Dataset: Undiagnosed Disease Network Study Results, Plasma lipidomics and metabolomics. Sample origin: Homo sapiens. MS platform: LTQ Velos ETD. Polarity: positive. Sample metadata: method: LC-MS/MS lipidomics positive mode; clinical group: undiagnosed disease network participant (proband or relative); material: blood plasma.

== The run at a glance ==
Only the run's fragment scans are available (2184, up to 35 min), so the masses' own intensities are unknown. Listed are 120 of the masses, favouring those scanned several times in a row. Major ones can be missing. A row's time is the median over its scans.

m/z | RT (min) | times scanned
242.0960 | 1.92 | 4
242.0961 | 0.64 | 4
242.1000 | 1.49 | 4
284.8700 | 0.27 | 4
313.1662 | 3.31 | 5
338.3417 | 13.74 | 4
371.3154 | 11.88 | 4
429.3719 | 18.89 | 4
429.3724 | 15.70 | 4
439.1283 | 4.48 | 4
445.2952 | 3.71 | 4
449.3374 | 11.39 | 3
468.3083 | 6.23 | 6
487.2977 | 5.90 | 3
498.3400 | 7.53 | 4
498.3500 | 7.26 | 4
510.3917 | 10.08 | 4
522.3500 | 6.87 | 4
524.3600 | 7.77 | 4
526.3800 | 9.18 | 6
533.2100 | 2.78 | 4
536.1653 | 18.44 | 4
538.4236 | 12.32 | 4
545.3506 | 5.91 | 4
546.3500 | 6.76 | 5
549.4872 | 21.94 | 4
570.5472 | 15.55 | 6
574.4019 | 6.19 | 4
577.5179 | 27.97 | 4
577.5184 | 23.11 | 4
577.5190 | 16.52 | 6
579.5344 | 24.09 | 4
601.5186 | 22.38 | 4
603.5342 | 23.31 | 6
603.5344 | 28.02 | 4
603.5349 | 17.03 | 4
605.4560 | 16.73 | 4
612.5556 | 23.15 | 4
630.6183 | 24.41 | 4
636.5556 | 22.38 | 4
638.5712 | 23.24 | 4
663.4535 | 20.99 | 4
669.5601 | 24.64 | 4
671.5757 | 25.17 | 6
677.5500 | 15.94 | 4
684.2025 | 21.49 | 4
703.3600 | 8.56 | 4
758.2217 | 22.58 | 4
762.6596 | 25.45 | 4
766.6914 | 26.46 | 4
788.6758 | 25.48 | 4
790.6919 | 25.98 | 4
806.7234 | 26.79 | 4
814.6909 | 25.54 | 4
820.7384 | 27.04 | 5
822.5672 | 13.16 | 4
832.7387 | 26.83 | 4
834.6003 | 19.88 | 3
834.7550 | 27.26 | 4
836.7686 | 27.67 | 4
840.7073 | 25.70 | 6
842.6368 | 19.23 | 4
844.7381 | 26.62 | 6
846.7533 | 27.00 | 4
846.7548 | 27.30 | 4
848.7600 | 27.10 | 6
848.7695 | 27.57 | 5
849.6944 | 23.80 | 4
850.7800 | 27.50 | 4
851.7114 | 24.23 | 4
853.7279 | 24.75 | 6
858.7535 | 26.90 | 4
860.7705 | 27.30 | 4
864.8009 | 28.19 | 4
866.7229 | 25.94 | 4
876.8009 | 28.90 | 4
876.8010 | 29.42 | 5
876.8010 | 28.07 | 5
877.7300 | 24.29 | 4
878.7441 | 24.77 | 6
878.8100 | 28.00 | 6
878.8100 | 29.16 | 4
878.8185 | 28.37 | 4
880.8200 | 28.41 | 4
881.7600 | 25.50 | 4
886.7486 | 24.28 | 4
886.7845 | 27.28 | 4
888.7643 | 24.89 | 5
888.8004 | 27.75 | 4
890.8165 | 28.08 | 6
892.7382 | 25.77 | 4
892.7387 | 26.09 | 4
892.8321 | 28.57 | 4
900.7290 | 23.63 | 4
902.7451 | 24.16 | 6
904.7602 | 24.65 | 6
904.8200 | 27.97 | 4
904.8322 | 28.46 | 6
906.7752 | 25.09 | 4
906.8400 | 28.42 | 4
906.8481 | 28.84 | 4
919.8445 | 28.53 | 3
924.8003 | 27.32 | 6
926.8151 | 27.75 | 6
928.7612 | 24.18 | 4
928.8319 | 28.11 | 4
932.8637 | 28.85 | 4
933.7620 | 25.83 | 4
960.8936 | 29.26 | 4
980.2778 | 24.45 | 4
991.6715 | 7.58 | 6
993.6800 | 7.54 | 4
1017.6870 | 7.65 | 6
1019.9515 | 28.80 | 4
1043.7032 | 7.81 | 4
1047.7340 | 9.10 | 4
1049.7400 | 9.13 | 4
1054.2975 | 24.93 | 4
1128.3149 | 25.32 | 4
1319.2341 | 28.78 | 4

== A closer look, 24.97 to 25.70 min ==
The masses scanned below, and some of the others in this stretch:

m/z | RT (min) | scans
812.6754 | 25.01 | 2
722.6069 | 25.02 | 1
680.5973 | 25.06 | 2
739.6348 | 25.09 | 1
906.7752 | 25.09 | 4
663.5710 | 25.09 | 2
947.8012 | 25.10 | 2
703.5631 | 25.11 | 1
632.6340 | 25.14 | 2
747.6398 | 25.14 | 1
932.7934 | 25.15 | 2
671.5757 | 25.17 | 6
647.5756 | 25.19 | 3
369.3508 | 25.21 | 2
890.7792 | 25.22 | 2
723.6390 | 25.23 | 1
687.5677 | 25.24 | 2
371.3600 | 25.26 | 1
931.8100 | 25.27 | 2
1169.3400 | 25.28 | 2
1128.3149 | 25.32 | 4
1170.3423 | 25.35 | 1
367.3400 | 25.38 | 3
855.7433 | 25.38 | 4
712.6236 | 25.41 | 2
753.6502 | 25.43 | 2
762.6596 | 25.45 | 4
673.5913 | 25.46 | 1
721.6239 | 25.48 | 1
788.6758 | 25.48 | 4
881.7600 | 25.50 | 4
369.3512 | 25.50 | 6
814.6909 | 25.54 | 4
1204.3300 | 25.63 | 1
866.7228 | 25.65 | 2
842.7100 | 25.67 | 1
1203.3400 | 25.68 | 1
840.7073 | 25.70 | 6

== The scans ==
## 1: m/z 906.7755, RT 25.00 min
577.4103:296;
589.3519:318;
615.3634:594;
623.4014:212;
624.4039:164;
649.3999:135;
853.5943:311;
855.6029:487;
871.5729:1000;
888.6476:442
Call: Ion formula probably C55H104NO8+. Another ion of the same compound would help confirm this. Some main peaks are unassigned, so the spectrum may be mixed.

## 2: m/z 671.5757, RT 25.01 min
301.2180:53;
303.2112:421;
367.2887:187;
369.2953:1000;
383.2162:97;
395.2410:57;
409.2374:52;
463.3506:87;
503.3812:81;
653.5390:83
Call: Ion formula probably C47H75O2+. A better scan would help confirm this. Some main peaks are unassigned, so the spectrum may be mixed.

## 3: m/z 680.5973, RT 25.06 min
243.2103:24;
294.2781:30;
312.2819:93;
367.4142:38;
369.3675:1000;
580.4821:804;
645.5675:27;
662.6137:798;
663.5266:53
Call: Ion formula probably C45H78NO3+. Another ion of the same compound would help confirm this. Some main peaks are unassigned, so the spectrum may be mixed.

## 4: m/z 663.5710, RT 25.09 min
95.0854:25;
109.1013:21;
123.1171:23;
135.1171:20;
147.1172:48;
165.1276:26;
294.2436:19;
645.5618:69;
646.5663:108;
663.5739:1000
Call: Ion formula probably C45H75O3+.
Peak formulas, by exact mass: 95.0854 C7H11+ | 109.1013 C8H13+ | 123.1171 C9H15+ | 135.1171 C10H15+ | 147.1172 C11H15+ | 165.1276 C11H17O+ | 645.5618 C45H73O2+ | 646.5663 C45H74O2+• | 663.5739 C45H75O3+ (precursor)

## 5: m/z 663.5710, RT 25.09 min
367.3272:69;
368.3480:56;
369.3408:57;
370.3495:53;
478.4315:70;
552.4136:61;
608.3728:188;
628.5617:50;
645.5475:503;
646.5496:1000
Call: Ion formula probably C45H75O3+. A better scan would help confirm this.

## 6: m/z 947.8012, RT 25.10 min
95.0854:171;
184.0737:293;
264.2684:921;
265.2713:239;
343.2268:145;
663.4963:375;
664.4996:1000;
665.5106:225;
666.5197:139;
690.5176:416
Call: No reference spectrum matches. No confident formula. Low-mass fragments fit 95.0854 C7H11+.

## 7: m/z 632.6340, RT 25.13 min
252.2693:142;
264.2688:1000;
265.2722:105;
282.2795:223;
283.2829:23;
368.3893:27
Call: The fragments point to ceramide: Cer 18:1;O2/24:0, C42H83NO3, [M+H-H2O]+.
Peak formulas, by exact mass: 252.2693 C17H34N+ | 264.2688 C18H34N+ | 282.2795 C18H36NO+

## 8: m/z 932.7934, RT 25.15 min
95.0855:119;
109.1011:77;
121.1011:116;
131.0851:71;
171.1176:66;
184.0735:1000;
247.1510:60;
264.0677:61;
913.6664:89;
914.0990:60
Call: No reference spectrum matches. No confident formula. Low-mass fragments fit 131.0851 C10H11+, 121.1011 C9H13+, 109.1011 C8H13+, 95.0855 C7H11+.

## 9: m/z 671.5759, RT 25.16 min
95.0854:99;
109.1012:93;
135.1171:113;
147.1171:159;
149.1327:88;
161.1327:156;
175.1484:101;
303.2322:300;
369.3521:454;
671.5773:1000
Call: A weak lead: CE 20:5, C47H74O2, [M+H]+.
Peak formulas, by exact mass: 95.0854 C7H11+ | 109.1012 C8H13+ | 135.1171 C10H15+ | 147.1171 C11H15+ | 149.1327 C11H17+ | 161.1327 C12H17+ | 175.1484 C13H19+ | 303.2322 C20H31O2+ | 369.3521 C27H45+ | 671.5773 C47H75O2+ (precursor)

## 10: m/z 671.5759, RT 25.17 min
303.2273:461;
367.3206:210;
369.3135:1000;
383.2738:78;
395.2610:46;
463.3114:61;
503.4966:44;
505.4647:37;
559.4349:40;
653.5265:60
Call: Ion formula probably C47H75O2+. A better scan would help confirm this.

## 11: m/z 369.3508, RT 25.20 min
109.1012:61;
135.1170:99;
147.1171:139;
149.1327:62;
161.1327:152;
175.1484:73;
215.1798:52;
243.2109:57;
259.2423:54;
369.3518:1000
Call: Ion formula C27H45+; adduct and structure open.
Peak formulas, by exact mass: 109.1012 C8H13+ | 135.1170 C10H15+ | 147.1171 C11H15+ | 149.1327 C11H17+ | 161.1327 C12H17+ | 175.1484 C13H19+ | 215.1798 C16H23+ | 243.2109 C18H27+ | 259.2423 C19H31+ | 369.3518 C27H45+ (precursor)

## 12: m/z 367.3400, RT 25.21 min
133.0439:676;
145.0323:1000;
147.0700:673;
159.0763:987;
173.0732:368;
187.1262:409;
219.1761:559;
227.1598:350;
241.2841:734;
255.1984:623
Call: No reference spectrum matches. No confident formula. Low-mass fragments fit 159.0763 C6H11N2O3+.

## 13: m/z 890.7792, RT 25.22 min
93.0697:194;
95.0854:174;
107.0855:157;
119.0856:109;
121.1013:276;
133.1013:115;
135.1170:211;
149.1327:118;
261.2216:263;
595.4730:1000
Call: Ion formula probably C55H104NO7+. Another ion of the same compound would help confirm this.
Peak formulas, by exact mass: 93.0697 C7H9+ | 95.0854 C7H11+ | 107.0855 C8H11+ | 119.0856 C9H11+ | 121.1013 C9H13+ | 133.1013 C10H13+ | 135.1170 C10H15+ | 149.1327 C11H17+ | 261.2216 C18H29O+

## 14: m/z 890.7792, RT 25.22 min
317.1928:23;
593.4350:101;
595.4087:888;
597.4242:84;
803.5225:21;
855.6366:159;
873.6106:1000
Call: Ion formula probably C55H104NO7+. Another ion of the same compound would help confirm this. Some main peaks are unassigned, so the spectrum may be mixed.

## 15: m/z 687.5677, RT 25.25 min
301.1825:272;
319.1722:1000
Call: Ion formula probably C45H76NaO3+. A better scan would help confirm this.

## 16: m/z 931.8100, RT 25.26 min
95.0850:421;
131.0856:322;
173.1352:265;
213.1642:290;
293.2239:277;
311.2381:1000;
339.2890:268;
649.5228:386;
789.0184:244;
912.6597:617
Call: Ion formula probably C62H107O5+.

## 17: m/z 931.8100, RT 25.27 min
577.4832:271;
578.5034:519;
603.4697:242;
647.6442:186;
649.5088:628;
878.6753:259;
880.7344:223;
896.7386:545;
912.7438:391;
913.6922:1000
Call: Ion formula probably C62H107O5+. A better scan would help confirm this. Some main peaks are unassigned, so the spectrum may be mixed.

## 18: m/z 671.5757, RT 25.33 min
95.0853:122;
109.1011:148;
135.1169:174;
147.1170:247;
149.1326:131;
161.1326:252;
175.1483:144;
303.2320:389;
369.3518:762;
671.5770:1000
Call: A weak lead: CE 20:5, C47H74O2, [M+H]+.
Peak formulas, by exact mass: 95.0853 C7H11+ | 109.1011 C8H13+ | 135.1169 C10H15+ | 147.1170 C11H15+ | 149.1326 C11H17+ | 161.1326 C12H17+ | 175.1483 C13H19+ | 303.2320 C20H31O2+ | 369.3518 C27H45+ | 671.5770 C47H75O2+ (precursor)

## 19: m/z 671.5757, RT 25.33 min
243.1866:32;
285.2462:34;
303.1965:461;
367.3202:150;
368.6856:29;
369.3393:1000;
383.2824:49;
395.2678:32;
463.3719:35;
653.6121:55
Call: Ion formula probably C47H75O2+. A better scan would help confirm this. Some main peaks are unassigned, so the spectrum may be mixed.

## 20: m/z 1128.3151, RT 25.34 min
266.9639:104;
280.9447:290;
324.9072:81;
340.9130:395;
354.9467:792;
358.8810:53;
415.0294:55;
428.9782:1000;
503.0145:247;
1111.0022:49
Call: Likely siloxane background ion. A better scan would help confirm this.

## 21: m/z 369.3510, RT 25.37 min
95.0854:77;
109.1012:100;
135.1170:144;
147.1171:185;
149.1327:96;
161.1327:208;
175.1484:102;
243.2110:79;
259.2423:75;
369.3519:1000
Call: Ion formula C27H45+; adduct and structure open.
Peak formulas, by exact mass: 95.0854 C7H11+ | 109.1012 C8H13+ | 135.1170 C10H15+ | 147.1171 C11H15+ | 149.1327 C11H17+ | 161.1327 C12H17+ | 175.1484 C13H19+ | 243.2110 C18H27+ | 259.2423 C19H31+ | 369.3519 C27H45+ (precursor)

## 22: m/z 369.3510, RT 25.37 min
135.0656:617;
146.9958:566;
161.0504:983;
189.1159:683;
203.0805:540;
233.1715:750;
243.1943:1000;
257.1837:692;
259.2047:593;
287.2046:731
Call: Ion formula C27H45+; adduct and structure open. A better scan would help confirm this. Some main peaks are unassigned, so the spectrum may be mixed.

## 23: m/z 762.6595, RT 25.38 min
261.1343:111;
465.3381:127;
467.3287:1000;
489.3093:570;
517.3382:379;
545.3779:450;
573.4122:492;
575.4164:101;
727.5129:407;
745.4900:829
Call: Ion formula C47H88NO6+; adduct and structure open. A better scan would help confirm this. Some main peaks are unassigned, so the spectrum may be mixed.

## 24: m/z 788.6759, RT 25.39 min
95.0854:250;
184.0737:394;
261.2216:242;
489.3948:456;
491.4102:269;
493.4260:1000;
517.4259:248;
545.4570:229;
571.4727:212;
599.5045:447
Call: Lipid: TG 46:4 (C49H86O6, [M+NH4]+).
Peak formulas, by exact mass: 95.0854 C7H11+ | 261.2216 C18H29O+ | 489.3948 C31H53O4+ | 491.4102 C31H55O4+ | 493.4260 C31H57O4+ | 517.4259 C33H57O4+ | 545.4570 C35H61O4+ | 571.4727 C37H63O4+ | 599.5045 C39H67O4+

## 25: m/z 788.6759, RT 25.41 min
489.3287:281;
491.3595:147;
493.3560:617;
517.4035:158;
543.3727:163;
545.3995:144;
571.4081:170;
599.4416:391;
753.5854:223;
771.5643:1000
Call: Ion formula probably C49H90NO6+. A better scan would help confirm this. Some main peaks are unassigned, so the spectrum may be mixed.

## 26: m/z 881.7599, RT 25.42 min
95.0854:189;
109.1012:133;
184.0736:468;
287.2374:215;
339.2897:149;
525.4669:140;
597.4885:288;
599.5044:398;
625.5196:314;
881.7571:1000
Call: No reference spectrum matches. No confident formula. Low-mass fragments fit 109.1012 C8H13+, 95.0854 C7H11+.

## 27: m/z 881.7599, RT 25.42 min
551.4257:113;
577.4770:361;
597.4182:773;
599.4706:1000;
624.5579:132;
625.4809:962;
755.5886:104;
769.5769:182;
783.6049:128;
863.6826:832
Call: Ion formula C57H101O6+; adduct and structure open. A better scan would help confirm this.

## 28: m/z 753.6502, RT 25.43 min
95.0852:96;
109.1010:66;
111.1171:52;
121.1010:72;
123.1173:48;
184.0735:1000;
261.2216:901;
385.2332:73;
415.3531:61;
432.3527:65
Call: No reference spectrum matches. No confident formula. Low-mass fragments fit 121.1010 C9H13+, 111.1171 C8H15+, 109.1010 C8H13+, 95.0852 C7H11+.

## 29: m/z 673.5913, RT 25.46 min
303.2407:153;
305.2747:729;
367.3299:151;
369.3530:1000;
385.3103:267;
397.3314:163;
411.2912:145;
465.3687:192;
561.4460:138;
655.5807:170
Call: Probably CE 20:4, C47H76O2, as [M+H]+.

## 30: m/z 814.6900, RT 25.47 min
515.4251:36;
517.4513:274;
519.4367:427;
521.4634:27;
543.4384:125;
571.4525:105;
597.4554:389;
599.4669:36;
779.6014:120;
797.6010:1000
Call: Ion formula probably C51H92NO6+. Some main peaks are unassigned, so the spectrum may be mixed.

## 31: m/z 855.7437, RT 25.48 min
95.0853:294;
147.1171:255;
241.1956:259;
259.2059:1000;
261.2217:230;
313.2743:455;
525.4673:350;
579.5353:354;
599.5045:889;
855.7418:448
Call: Ion formula probably C55H99O6+.
Peak formulas, by exact mass: 95.0853 C7H11+ | 147.1171 C11H15+ | 241.1956 C18H25+ | 259.2059 C18H27O+ | 261.2217 C18H29O+ | 313.2743 C19H37O3+ | 525.4673 C36H61O2+ | 579.5353 C37H71O4+ | 599.5045 C39H67O4+ | 855.7418 C55H99O6+ (precursor)

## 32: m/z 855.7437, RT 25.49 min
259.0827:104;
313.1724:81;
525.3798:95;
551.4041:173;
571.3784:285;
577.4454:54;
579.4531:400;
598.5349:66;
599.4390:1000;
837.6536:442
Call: Ion formula C55H99O6+; adduct and structure open. A better scan would help confirm this. Some main peaks are unassigned, so the spectrum may be mixed.

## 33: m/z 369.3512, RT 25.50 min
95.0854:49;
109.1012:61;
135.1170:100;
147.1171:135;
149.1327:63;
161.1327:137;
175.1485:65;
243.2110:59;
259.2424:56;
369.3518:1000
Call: Ion formula C27H45+; adduct and structure open.
Peak formulas, by exact mass: 95.0854 C7H11+ | 109.1012 C8H13+ | 135.1170 C10H15+ | 147.1171 C11H15+ | 149.1327 C11H17+ | 161.1327 C12H17+ | 175.1485 C13H19+ | 243.2110 C18H27+ | 259.2424 C19H31+ | 369.3518 C27H45+ (precursor)

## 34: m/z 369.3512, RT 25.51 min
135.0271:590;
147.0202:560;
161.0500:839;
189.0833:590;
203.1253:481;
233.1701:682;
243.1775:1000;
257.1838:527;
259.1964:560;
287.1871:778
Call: Ion formula C27H45+; adduct and structure open. A better scan would help confirm this. Some main peaks are unassigned, so the spectrum may be mixed.

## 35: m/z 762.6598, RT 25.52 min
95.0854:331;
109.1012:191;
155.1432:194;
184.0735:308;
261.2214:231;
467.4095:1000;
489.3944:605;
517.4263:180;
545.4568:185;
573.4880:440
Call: [M+NH4]+ of TG 44:3, C47H84O6 (rule-based lipid annotation). Only the total of carbons and double bonds is known.
Peak formulas, by exact mass: 95.0854 C7H11+ | 109.1012 C8H13+ | 155.1432 C10H19O+ | 261.2214 C18H29O+ | 467.4095 C29H55O4+ | 489.3944 C31H53O4+ | 517.4263 C33H57O4+ | 545.4568 C35H61O4+ | 573.4880 C37H65O4+

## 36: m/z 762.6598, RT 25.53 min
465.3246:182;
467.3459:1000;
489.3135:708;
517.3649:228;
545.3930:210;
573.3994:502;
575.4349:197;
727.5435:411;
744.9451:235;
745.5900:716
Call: Ion formula probably C47H88NO6+. Some main peaks are unassigned, so the spectrum may be mixed.

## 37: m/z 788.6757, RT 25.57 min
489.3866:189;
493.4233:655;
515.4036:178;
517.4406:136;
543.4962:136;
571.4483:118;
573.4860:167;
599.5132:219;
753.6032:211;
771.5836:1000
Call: Ion formula probably C49H90NO6+. Some main peaks are unassigned, so the spectrum may be mixed.

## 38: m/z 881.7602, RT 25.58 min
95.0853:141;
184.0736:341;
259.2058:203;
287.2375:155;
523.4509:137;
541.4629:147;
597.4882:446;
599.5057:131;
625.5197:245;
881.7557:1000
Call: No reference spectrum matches. No confident formula. Low-mass fragments fit 95.0853 C7H11+.

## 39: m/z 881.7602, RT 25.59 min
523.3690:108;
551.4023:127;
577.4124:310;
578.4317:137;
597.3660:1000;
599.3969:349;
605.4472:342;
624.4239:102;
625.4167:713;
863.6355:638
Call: Ion formula C57H101O6+; adduct and structure open. A better scan would help confirm this. Some main peaks are unassigned, so the spectrum may be mixed.

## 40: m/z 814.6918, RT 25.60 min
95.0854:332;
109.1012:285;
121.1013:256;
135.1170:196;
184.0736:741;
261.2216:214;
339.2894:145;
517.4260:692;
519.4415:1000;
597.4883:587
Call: Lipid: TG 48:5 (C51H88O6, [M+NH4]+). Sum composition; the individual chains are not resolved.
Peak formulas, by exact mass: 95.0854 C7H11+ | 109.1012 C8H13+ | 121.1013 C9H13+ | 135.1170 C10H15+ | 261.2216 C18H29O+ | 339.2894 C21H39O3+ | 517.4260 C33H57O4+ | 519.4415 C33H59O4+ | 597.4883 C39H65O4+

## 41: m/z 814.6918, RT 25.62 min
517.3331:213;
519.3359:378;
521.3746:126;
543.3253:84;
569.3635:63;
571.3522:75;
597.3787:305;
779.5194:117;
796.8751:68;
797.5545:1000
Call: Ion formula C51H92NO6+; adduct and structure open. A better scan would help confirm this. Some main peaks are unassigned, so the spectrum may be mixed.

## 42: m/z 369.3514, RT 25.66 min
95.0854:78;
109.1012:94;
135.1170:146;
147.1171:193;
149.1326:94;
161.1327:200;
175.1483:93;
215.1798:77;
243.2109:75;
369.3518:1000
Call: Ion formula C27H45+; adduct and structure open. Likely class: Steroids and steroid derivatives.
Peak formulas, by exact mass: 95.0854 C7H11+ | 109.1012 C8H13+ | 135.1170 C10H15+ | 147.1171 C11H15+ | 149.1326 C11H17+ | 161.1327 C12H17+ | 175.1483 C13H19+ | 215.1798 C16H23+ | 243.2109 C18H27+ | 369.3518 C27H45+ (precursor)

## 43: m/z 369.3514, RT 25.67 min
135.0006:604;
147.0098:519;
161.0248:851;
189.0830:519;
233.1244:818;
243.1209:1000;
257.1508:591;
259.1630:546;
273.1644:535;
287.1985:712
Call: Ion formula C27H45+; adduct and structure open. A better scan would help confirm this. Some main peaks are unassigned, so the spectrum may be mixed.

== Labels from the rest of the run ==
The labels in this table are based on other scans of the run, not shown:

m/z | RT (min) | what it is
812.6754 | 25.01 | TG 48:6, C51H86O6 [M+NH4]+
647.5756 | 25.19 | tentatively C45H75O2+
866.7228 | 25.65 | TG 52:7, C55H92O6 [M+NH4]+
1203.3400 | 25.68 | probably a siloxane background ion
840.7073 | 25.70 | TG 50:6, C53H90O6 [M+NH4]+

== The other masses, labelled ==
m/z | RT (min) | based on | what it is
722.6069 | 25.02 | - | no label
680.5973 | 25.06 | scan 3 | tentatively C45H78NO3+ (the spectrum may be mixed)
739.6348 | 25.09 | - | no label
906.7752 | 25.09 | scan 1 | tentatively C55H104NO8+ (the spectrum may be mixed)
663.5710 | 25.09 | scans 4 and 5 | tentatively C45H75O3+
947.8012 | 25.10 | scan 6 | no label
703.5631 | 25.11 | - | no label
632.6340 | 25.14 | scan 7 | Cer 18:1;O2/24:0, C42H83NO3 [M+H-H2O]+
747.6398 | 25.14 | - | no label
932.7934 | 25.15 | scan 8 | no label
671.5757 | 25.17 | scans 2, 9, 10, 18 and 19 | tentatively CE 20:5, C47H74O2 [M+H]+
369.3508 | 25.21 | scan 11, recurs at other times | C27H45+ (perhaps background, or a peak's tail)
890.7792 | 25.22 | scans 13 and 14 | tentatively C55H104NO7+
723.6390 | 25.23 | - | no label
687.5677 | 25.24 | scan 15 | tentatively C45H76NaO3+
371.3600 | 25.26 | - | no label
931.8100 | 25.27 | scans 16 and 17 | tentatively C62H107O5+
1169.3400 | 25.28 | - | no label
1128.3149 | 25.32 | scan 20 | probably a siloxane background ion
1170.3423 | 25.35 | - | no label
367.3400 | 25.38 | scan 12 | no label
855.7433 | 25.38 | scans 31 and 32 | tentatively C55H99O6+
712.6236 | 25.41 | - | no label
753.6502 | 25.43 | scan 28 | no label
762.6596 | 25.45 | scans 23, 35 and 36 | TG 44:3, C47H84O6 [M+NH4]+
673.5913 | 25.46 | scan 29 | likely CE 20:4, C47H76O2 [M+H]+
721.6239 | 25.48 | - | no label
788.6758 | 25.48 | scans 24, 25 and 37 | TG 46:4, C49H86O6 [M+NH4]+
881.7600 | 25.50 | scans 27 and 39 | probably C57H101O6+
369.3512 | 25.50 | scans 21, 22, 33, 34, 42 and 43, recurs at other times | C27H45+ (perhaps background, or a peak's tail)
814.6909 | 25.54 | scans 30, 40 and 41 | TG 48:5, C51H88O6 [M+NH4]+
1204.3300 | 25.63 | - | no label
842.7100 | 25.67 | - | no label